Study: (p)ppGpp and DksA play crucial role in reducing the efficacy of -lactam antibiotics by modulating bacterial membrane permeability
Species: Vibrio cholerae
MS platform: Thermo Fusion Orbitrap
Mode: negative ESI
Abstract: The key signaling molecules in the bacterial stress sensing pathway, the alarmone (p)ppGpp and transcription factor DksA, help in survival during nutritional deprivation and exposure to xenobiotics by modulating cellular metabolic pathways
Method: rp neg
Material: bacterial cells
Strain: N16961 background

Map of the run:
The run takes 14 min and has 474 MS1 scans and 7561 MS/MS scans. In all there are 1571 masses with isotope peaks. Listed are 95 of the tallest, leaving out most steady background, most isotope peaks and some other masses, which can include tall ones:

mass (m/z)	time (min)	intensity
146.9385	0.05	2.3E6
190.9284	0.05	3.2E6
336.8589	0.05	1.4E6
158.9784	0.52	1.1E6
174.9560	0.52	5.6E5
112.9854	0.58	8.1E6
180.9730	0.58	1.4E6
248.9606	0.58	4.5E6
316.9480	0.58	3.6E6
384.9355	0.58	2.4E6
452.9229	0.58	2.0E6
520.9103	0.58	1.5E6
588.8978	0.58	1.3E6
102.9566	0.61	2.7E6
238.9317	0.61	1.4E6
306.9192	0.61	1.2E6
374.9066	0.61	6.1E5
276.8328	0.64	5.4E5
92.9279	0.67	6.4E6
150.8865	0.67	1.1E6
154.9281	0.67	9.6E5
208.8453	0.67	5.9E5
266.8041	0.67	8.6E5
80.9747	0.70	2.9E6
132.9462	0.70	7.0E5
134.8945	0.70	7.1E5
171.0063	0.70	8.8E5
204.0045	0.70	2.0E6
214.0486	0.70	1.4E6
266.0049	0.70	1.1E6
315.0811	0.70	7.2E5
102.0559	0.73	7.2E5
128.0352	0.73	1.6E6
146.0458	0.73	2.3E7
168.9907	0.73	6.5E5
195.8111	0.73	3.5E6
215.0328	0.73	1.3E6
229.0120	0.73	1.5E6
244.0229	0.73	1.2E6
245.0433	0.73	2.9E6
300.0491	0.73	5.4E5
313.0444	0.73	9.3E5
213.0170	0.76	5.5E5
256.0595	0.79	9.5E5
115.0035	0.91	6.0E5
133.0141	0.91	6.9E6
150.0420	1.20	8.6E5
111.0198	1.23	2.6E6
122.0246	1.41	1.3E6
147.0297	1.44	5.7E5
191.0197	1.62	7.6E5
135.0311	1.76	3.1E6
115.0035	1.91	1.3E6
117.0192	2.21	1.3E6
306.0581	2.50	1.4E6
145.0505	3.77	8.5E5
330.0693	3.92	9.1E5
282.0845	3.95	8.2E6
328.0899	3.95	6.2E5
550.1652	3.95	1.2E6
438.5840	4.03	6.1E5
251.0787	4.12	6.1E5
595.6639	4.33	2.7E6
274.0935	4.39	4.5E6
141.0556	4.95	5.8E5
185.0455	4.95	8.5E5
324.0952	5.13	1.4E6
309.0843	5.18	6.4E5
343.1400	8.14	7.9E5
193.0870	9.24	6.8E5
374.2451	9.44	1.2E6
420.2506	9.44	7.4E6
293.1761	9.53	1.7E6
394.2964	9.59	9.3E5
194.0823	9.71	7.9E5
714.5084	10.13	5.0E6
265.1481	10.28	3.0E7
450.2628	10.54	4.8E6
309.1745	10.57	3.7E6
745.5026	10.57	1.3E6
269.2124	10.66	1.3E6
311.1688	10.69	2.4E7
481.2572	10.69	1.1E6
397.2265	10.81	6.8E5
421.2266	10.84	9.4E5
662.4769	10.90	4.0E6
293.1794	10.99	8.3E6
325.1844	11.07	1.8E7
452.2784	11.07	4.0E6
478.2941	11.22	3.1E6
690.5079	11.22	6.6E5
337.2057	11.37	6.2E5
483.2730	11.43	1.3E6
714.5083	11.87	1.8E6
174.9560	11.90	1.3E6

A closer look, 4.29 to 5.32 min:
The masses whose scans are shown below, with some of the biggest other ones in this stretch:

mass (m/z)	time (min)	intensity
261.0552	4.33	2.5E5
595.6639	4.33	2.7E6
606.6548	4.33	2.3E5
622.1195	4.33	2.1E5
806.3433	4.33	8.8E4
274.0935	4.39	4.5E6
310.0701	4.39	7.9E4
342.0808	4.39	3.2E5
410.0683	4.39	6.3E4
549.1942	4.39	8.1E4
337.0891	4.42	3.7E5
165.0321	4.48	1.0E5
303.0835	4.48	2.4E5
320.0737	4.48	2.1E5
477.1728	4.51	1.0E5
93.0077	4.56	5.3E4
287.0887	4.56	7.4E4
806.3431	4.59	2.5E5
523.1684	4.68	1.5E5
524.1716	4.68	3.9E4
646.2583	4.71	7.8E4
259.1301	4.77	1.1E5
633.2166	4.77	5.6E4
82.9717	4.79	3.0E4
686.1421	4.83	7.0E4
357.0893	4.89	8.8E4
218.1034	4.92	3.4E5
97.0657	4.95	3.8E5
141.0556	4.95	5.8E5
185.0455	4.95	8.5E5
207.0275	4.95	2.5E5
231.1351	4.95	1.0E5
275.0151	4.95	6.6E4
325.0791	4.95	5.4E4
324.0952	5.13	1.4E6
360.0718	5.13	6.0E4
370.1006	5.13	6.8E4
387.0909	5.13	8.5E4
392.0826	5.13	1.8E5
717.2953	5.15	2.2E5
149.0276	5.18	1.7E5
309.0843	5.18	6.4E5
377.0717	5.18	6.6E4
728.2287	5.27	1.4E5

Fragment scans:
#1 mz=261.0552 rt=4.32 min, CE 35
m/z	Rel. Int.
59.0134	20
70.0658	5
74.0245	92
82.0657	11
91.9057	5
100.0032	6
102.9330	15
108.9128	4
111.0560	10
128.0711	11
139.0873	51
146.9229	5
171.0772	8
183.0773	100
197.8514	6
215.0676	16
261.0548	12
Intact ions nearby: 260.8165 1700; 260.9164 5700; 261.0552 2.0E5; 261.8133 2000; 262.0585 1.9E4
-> Ion C9H13N2O5S-, likely [M-H]- of C9H14N2O5S; structure open. Confidence 0.98. Likely class: Carboxylic acids and derivatives.
Structure candidates for C9H14N2O5S [M-H]-, most likely first:
  O=C(O)CNC(=O)C1CCSCC(C(=O)O)N1 (in silico) (0.14)
  2-(1,3-thiazolidine-4-carbonylamino)pentanedioic acid, O=C(O)CCC(NC(=O)C1CSCN1)C(=O)O (0.03)
  none of these (0.83)
Annotated peaks:
  59.0134: C2H3O2-
  70.0658: C4H8N-
  74.0245: C2H4NO2-
  82.0657: C5H8N-
  100.0032: C3H2NO3-
  111.0560: C5H7N2O-
  128.0711: C6H10NO2-
  139.0873: C7H11N2O-
  171.0772: C7H11N2O3- loss of C2H2O2S
  183.0773: C8H11N2O3- loss of CH2O2S
  215.0676: C8H11N2O5- loss of CH2S
  261.0548: C9H13N2O5S- (precursor)

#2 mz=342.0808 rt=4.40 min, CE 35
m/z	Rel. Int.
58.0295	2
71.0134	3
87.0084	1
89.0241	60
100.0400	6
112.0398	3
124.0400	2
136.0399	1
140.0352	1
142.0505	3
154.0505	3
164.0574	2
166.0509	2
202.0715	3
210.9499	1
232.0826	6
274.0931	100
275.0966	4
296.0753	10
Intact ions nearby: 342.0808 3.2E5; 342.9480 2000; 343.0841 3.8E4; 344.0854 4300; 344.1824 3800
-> Ion formula C12H17NNaO9-; adduct and structure open. Another ion of the same compound would help confirm this. Confidence 0.98.
Annotated peaks:
  89.0241: C3H5O3-
  100.0400: C4H6NO2-
  232.0826: C9H14NO6-
  274.0931: C11H16NO7- loss of CHNaO2
  296.0753: C11H15NNaO7- loss of CH2O2

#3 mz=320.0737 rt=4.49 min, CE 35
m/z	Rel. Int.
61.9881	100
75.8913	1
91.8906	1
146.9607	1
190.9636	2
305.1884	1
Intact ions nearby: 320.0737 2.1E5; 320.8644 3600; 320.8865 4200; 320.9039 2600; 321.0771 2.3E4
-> Precursor ion composition C10H14N3O9-; no structure assigned.

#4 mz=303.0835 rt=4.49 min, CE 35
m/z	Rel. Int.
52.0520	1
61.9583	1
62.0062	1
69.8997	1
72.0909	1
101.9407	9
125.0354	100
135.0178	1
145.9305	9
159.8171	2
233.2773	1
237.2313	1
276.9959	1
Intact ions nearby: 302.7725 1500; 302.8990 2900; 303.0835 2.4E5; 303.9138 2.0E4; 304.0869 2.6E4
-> Ion formula C11H15N2O8-; adduct and structure open. Confidence 1.00.
Annotated peaks:
  125.0354: C5H5N2O2-

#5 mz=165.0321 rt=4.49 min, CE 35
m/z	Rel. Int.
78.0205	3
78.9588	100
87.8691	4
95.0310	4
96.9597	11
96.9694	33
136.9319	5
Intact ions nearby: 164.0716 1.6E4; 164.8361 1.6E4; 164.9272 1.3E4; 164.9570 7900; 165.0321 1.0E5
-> Ion C5H10O4P-, likely [M-H]- of C5H11O4P; structure open. Confidence 0.98. Likely class: Organic phosphoric acids and derivatives.
Structure candidates for C5H11O4P [M-H]-, most likely first:
  dimethylallyl phosphate, CC(C)=CCOP(=O)(O)O (0.13)
  none of these (0.87)
Annotated peaks:
  78.9588: O3P- loss of C5H10O
  96.9694: H2O4P- loss of C5H8

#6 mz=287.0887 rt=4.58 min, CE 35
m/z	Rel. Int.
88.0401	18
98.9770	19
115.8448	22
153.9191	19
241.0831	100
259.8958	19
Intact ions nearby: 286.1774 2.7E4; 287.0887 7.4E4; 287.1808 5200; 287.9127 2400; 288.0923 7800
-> Ion formula C11H15N2O7-; adduct and structure open. Confidence 0.97.
Annotated peaks:
  88.0401: C3H6NO2-
  241.0831: C10H13N2O5- loss of CH2O2

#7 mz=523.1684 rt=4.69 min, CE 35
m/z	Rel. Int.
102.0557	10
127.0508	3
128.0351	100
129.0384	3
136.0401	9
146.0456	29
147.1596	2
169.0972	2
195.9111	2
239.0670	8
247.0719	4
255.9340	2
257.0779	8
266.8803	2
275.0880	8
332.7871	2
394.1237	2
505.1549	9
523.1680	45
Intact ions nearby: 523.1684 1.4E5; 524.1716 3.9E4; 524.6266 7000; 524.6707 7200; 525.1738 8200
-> Ion C22H27N4O11-, likely [M-H]- of C22H28N4O11; structure open. Confidence 0.93.
Structure candidates for C22H28N4O11 [M-H]-, most likely first:
  Nc1ccc(C(=O)NC(CCC(=O)NC(CCC(=O)NC(CCC(=O)O)C(=O)O)C(=O)O)C(=O)O)cc1 (0.49)
  Nc1ccc(C(=O)NC(CCC(=O)O)C(=O)NC(CCC(=O)O)C(=O)NC(CCC(=O)O)C(=O)O)cc1 (0.03)
  none of these (0.48)
Annotated peaks:
  102.0557: C4H8NO2-
  128.0351: C5H6NO3-
  136.0401: C7H6NO2-
  146.0456: C5H8NO4-
  239.0670: C10H11N2O5-
  257.0779: C10H13N2O6-
  275.0880: C10H15N2O7-
  523.1680: C22H27N4O11- (precursor)

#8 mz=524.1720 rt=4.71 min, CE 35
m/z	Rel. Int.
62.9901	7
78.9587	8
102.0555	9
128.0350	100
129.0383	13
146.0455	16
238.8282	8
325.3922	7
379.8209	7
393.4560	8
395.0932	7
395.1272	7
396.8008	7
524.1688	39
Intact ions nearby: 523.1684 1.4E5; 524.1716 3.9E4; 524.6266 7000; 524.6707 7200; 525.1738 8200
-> Ion C22H27N4O11-, likely [M-H]- of C22H28N4O11; structure open. What was isolated is the M+1 isotope of that ion. Confidence 0.86.

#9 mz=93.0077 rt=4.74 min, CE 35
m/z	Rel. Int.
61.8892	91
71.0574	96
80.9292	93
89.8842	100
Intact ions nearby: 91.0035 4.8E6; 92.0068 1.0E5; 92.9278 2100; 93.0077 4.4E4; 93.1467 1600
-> Reads as inorganic or metal-containing ion. Confidence 0.65.

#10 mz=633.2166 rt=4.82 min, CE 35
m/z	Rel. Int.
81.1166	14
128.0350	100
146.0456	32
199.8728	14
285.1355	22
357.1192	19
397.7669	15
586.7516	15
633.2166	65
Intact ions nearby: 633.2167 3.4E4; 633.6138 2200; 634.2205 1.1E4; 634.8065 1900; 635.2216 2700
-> Unassigned.

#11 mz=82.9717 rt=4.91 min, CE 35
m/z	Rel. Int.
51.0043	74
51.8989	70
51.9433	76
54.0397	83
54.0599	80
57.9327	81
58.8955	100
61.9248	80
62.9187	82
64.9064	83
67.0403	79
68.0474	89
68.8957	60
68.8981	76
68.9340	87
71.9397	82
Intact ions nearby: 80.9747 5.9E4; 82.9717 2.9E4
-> Reads as inorganic or metal-containing ion. Confidence 0.65.

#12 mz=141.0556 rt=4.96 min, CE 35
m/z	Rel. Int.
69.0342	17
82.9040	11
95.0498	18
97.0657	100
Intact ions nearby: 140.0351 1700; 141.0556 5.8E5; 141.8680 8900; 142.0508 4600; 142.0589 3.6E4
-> Ion formula C7H9O3-; adduct and structure open. Confidence 0.94.
Annotated peaks:
  69.0342: C4H5O- loss of C3H4O2
  95.0498: C6H7O- loss of CH2O2
  97.0657: C6H9O- loss of CO2

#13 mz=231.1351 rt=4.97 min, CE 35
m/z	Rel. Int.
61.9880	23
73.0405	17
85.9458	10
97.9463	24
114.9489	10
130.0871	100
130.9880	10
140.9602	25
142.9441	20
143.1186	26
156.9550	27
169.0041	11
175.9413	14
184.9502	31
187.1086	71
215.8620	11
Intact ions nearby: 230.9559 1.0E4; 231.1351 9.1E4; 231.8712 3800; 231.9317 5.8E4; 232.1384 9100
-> Ion formula C10H19N2O4-; adduct and structure open. Confidence 1.00. Likely class: Carboxylic acids and derivatives.
Annotated peaks:
  73.0405: C2H5N2O-
  130.0871: C6H12NO2-
  143.1186: C7H15N2O- loss of C3H4O3
  187.1086: C8H15N2O3- loss of C2H4O

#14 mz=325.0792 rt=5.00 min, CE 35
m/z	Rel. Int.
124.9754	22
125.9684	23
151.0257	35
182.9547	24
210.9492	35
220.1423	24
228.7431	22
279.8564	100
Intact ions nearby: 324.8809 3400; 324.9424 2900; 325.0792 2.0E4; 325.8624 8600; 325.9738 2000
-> Ion formula C12H13N4O7-; adduct and structure open. This scan alone may not settle the call. Some main peaks are unassigned, so the spectrum may be mixed.

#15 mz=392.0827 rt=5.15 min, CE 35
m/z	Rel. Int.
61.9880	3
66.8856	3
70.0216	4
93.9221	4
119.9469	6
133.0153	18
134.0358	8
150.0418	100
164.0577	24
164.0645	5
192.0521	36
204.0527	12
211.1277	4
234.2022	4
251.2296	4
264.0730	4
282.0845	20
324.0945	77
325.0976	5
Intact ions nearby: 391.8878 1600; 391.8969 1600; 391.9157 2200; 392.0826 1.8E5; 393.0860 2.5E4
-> Ion formula C13H15N5NaO8-; adduct and structure open. Another ion of the same compound would help confirm this. Confidence 0.98.
Annotated peaks:
  134.0358: C6H4N3O-
  150.0418: C5H4N5O-
  164.0577: C6H6N5O-
  204.0527: C8H6N5O2-
  282.0845: C10H12N5O5-
  324.0945: C12H14N5O6- loss of CHNaO2

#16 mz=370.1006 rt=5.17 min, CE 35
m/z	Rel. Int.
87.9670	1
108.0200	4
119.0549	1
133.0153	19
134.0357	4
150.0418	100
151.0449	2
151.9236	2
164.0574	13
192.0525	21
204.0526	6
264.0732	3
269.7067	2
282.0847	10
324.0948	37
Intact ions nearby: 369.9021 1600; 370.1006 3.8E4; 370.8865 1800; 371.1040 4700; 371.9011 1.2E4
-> Ion formula C13H16N5O8-; adduct and structure open. Confidence 1.00. Likely class: Purine nucleosides.
Annotated peaks:
  108.0200: C4H2N3O-
  150.0418: C5H4N5O-
  164.0574: C6H6N5O-
  192.0525: C7H6N5O2-
  204.0526: C8H6N5O2-
  282.0847: C10H12N5O5- loss of C3H4O3
  324.0948: C12H14N5O6- loss of CH2O2

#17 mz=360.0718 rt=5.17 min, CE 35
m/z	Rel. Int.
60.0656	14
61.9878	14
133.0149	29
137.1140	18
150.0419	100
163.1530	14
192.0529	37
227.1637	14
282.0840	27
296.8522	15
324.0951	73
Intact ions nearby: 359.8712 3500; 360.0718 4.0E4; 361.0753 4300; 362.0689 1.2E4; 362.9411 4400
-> Comes out with scan 16, and together they fit one molecule, C12H15N5O6, as [M+HCOO]- there and [M+Cl]- here. That would make the ion C12H15ClN5O6-.
Annotated peaks:
  150.0419: C5H4N5O-
  192.0529: C7H6N5O2-
  282.0840: C10H12N5O5- loss of C2H3ClO
  324.0951: C12H14N5O6- loss of HCl

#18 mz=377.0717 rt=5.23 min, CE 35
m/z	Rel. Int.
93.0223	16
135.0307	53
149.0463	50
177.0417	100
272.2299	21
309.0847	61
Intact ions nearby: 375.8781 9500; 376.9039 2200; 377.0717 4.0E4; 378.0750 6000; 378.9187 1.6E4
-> Ion C13H14N4NaO8-, likely [M-H+HCOONa]- of C12H14N4O6; structure open. Another ion of the same compound would help confirm this. Confidence 0.93.
Annotated peaks:
  93.0223: C5H3NO-•
  135.0307: C5H3N4O-
  177.0417: C7H5N4O2-

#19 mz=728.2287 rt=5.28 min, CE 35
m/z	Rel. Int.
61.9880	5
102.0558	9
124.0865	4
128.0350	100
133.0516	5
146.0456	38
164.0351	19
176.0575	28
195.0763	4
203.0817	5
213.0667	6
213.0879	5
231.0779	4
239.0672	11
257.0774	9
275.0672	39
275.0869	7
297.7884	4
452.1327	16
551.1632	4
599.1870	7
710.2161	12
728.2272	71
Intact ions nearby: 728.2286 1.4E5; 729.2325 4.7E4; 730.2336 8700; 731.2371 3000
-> Ion C30H34N9O13-, likely [M-H]- of C30H35N9O13; structure open. Confidence 0.98. Likely class: Carboxylic acids and derivatives.
Annotated peaks:
  102.0558: C4H8NO2-
  128.0350: C5H6NO3-
  133.0516: C6H5N4-
  146.0456: C5H8NO4-
  164.0351: C8H6NO3-
  176.0575: C7H6N5O-
  203.0817: C11H11N2O2-
  213.0667: C12H9N2O2-
  213.0879: C9H13N2O4-
  231.0779: C12H11N2O3-
  239.0672: C10H11N2O5-
  257.0774: C10H13N2O6-
  275.0672: C13H11N2O5-
  710.2161: C30H32N9O12- loss of H2O
  728.2272: C30H34N9O13- (precursor)

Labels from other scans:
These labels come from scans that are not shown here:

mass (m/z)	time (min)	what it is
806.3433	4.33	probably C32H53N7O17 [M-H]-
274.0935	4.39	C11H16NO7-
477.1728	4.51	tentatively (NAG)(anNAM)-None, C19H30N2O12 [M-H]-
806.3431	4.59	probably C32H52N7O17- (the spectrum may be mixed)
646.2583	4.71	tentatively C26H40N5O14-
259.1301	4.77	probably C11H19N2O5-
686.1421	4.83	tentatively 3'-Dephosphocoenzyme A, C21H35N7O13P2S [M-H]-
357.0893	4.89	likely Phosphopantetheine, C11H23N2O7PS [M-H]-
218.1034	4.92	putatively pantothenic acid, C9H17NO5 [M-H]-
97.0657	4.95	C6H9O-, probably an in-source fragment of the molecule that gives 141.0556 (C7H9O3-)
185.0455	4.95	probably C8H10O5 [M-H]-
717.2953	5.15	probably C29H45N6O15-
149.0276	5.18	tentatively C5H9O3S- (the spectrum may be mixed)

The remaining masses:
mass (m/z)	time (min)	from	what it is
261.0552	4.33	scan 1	probably C9H14N2O5S [M-H]-
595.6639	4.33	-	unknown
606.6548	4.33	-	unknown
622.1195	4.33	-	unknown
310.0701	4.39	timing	probably [M+Cl]- of the molecule that gives 274.0935 (C11H17NO7)
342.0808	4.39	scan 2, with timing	probably [M-H+HCOONa]- of the molecule that gives 274.0935 (C11H17NO7)
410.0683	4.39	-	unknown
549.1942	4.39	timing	probably [2M-H]- of the molecule that gives 274.0935 (C11H17NO7)
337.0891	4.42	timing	probably [M+NO3]- of the molecule that gives 274.0935 (C11H17NO7)
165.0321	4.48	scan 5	probably C5H11O4P [M-H]-
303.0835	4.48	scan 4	C11H15N2O8-
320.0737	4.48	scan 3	C10H14N3O9-
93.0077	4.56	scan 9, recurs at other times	probably an inorganic or metal-containing ion (perhaps background, or a peak's tail)
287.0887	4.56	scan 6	C11H15N2O7-
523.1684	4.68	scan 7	probably C22H28N4O11 [M-H]-
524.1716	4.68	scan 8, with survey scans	probably an isotope peak of 523.1684
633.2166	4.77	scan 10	unknown
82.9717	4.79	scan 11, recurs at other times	probably an inorganic or metal-containing ion (perhaps background, or a peak's tail)
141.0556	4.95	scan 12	C7H9O3-
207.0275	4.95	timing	probably [M+Na-2H]- of the molecule that gives 185.0455 (C8H10O5)
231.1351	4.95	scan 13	C10H19N2O4-
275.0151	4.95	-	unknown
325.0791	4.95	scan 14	probably C12H13N4O7- (the spectrum may be mixed)
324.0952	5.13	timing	probably [M-H]- of the molecule that gives 370.1006 (C12H15N5O6)
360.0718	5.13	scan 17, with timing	probably [M+Cl]- of the molecule that gives 370.1006 (C12H15N5O6)
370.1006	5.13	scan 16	C13H16N5O8-, which with 324.0952, 360.0718, 387.0909 and 392.0826 fits [M+HCOO]- of C12H15N5O6
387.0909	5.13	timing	probably [M+NO3]- of the molecule that gives 370.1006 (C12H15N5O6)
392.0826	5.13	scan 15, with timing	probably [M-H+HCOONa]- of the molecule that gives 370.1006 (C12H15N5O6)
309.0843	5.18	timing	probably [M-H]- of the molecule that gives 377.0717 (C12H14N4O6)
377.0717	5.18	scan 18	probably C12H14N4O6 [M-H+HCOONa]-
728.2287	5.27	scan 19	probably C30H35N9O13 [M-H]-

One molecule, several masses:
- At 4.39 min, 5 masses probably come from one molecule, C11H17NO7: 274.0935 [M-H]-, 310.0701 [M+Cl]-, 337.0891 [M+NO3]-, 342.0808 [M-H+HCOONa]- and 549.1942 [2M-H]-.
- At 4.95 min, 2 masses probably come from one molecule, C8H10O5: 185.0455 [M-H]- and 207.0275 [M+Na-2H]-.
- At 5.13 min, 5 masses probably come from one molecule, C12H15N5O6: 370.1006 [M+HCOO]-, 324.0952 [M-H]-, 360.0718 [M+Cl]-, 387.0909 [M+NO3]- and 392.0826 [M-H+HCOONa]-.
- At 5.18 min, 2 masses probably come from one molecule, C12H14N4O6: 377.0717 [M-H+HCOONa]- and 309.0843 [M-H]-.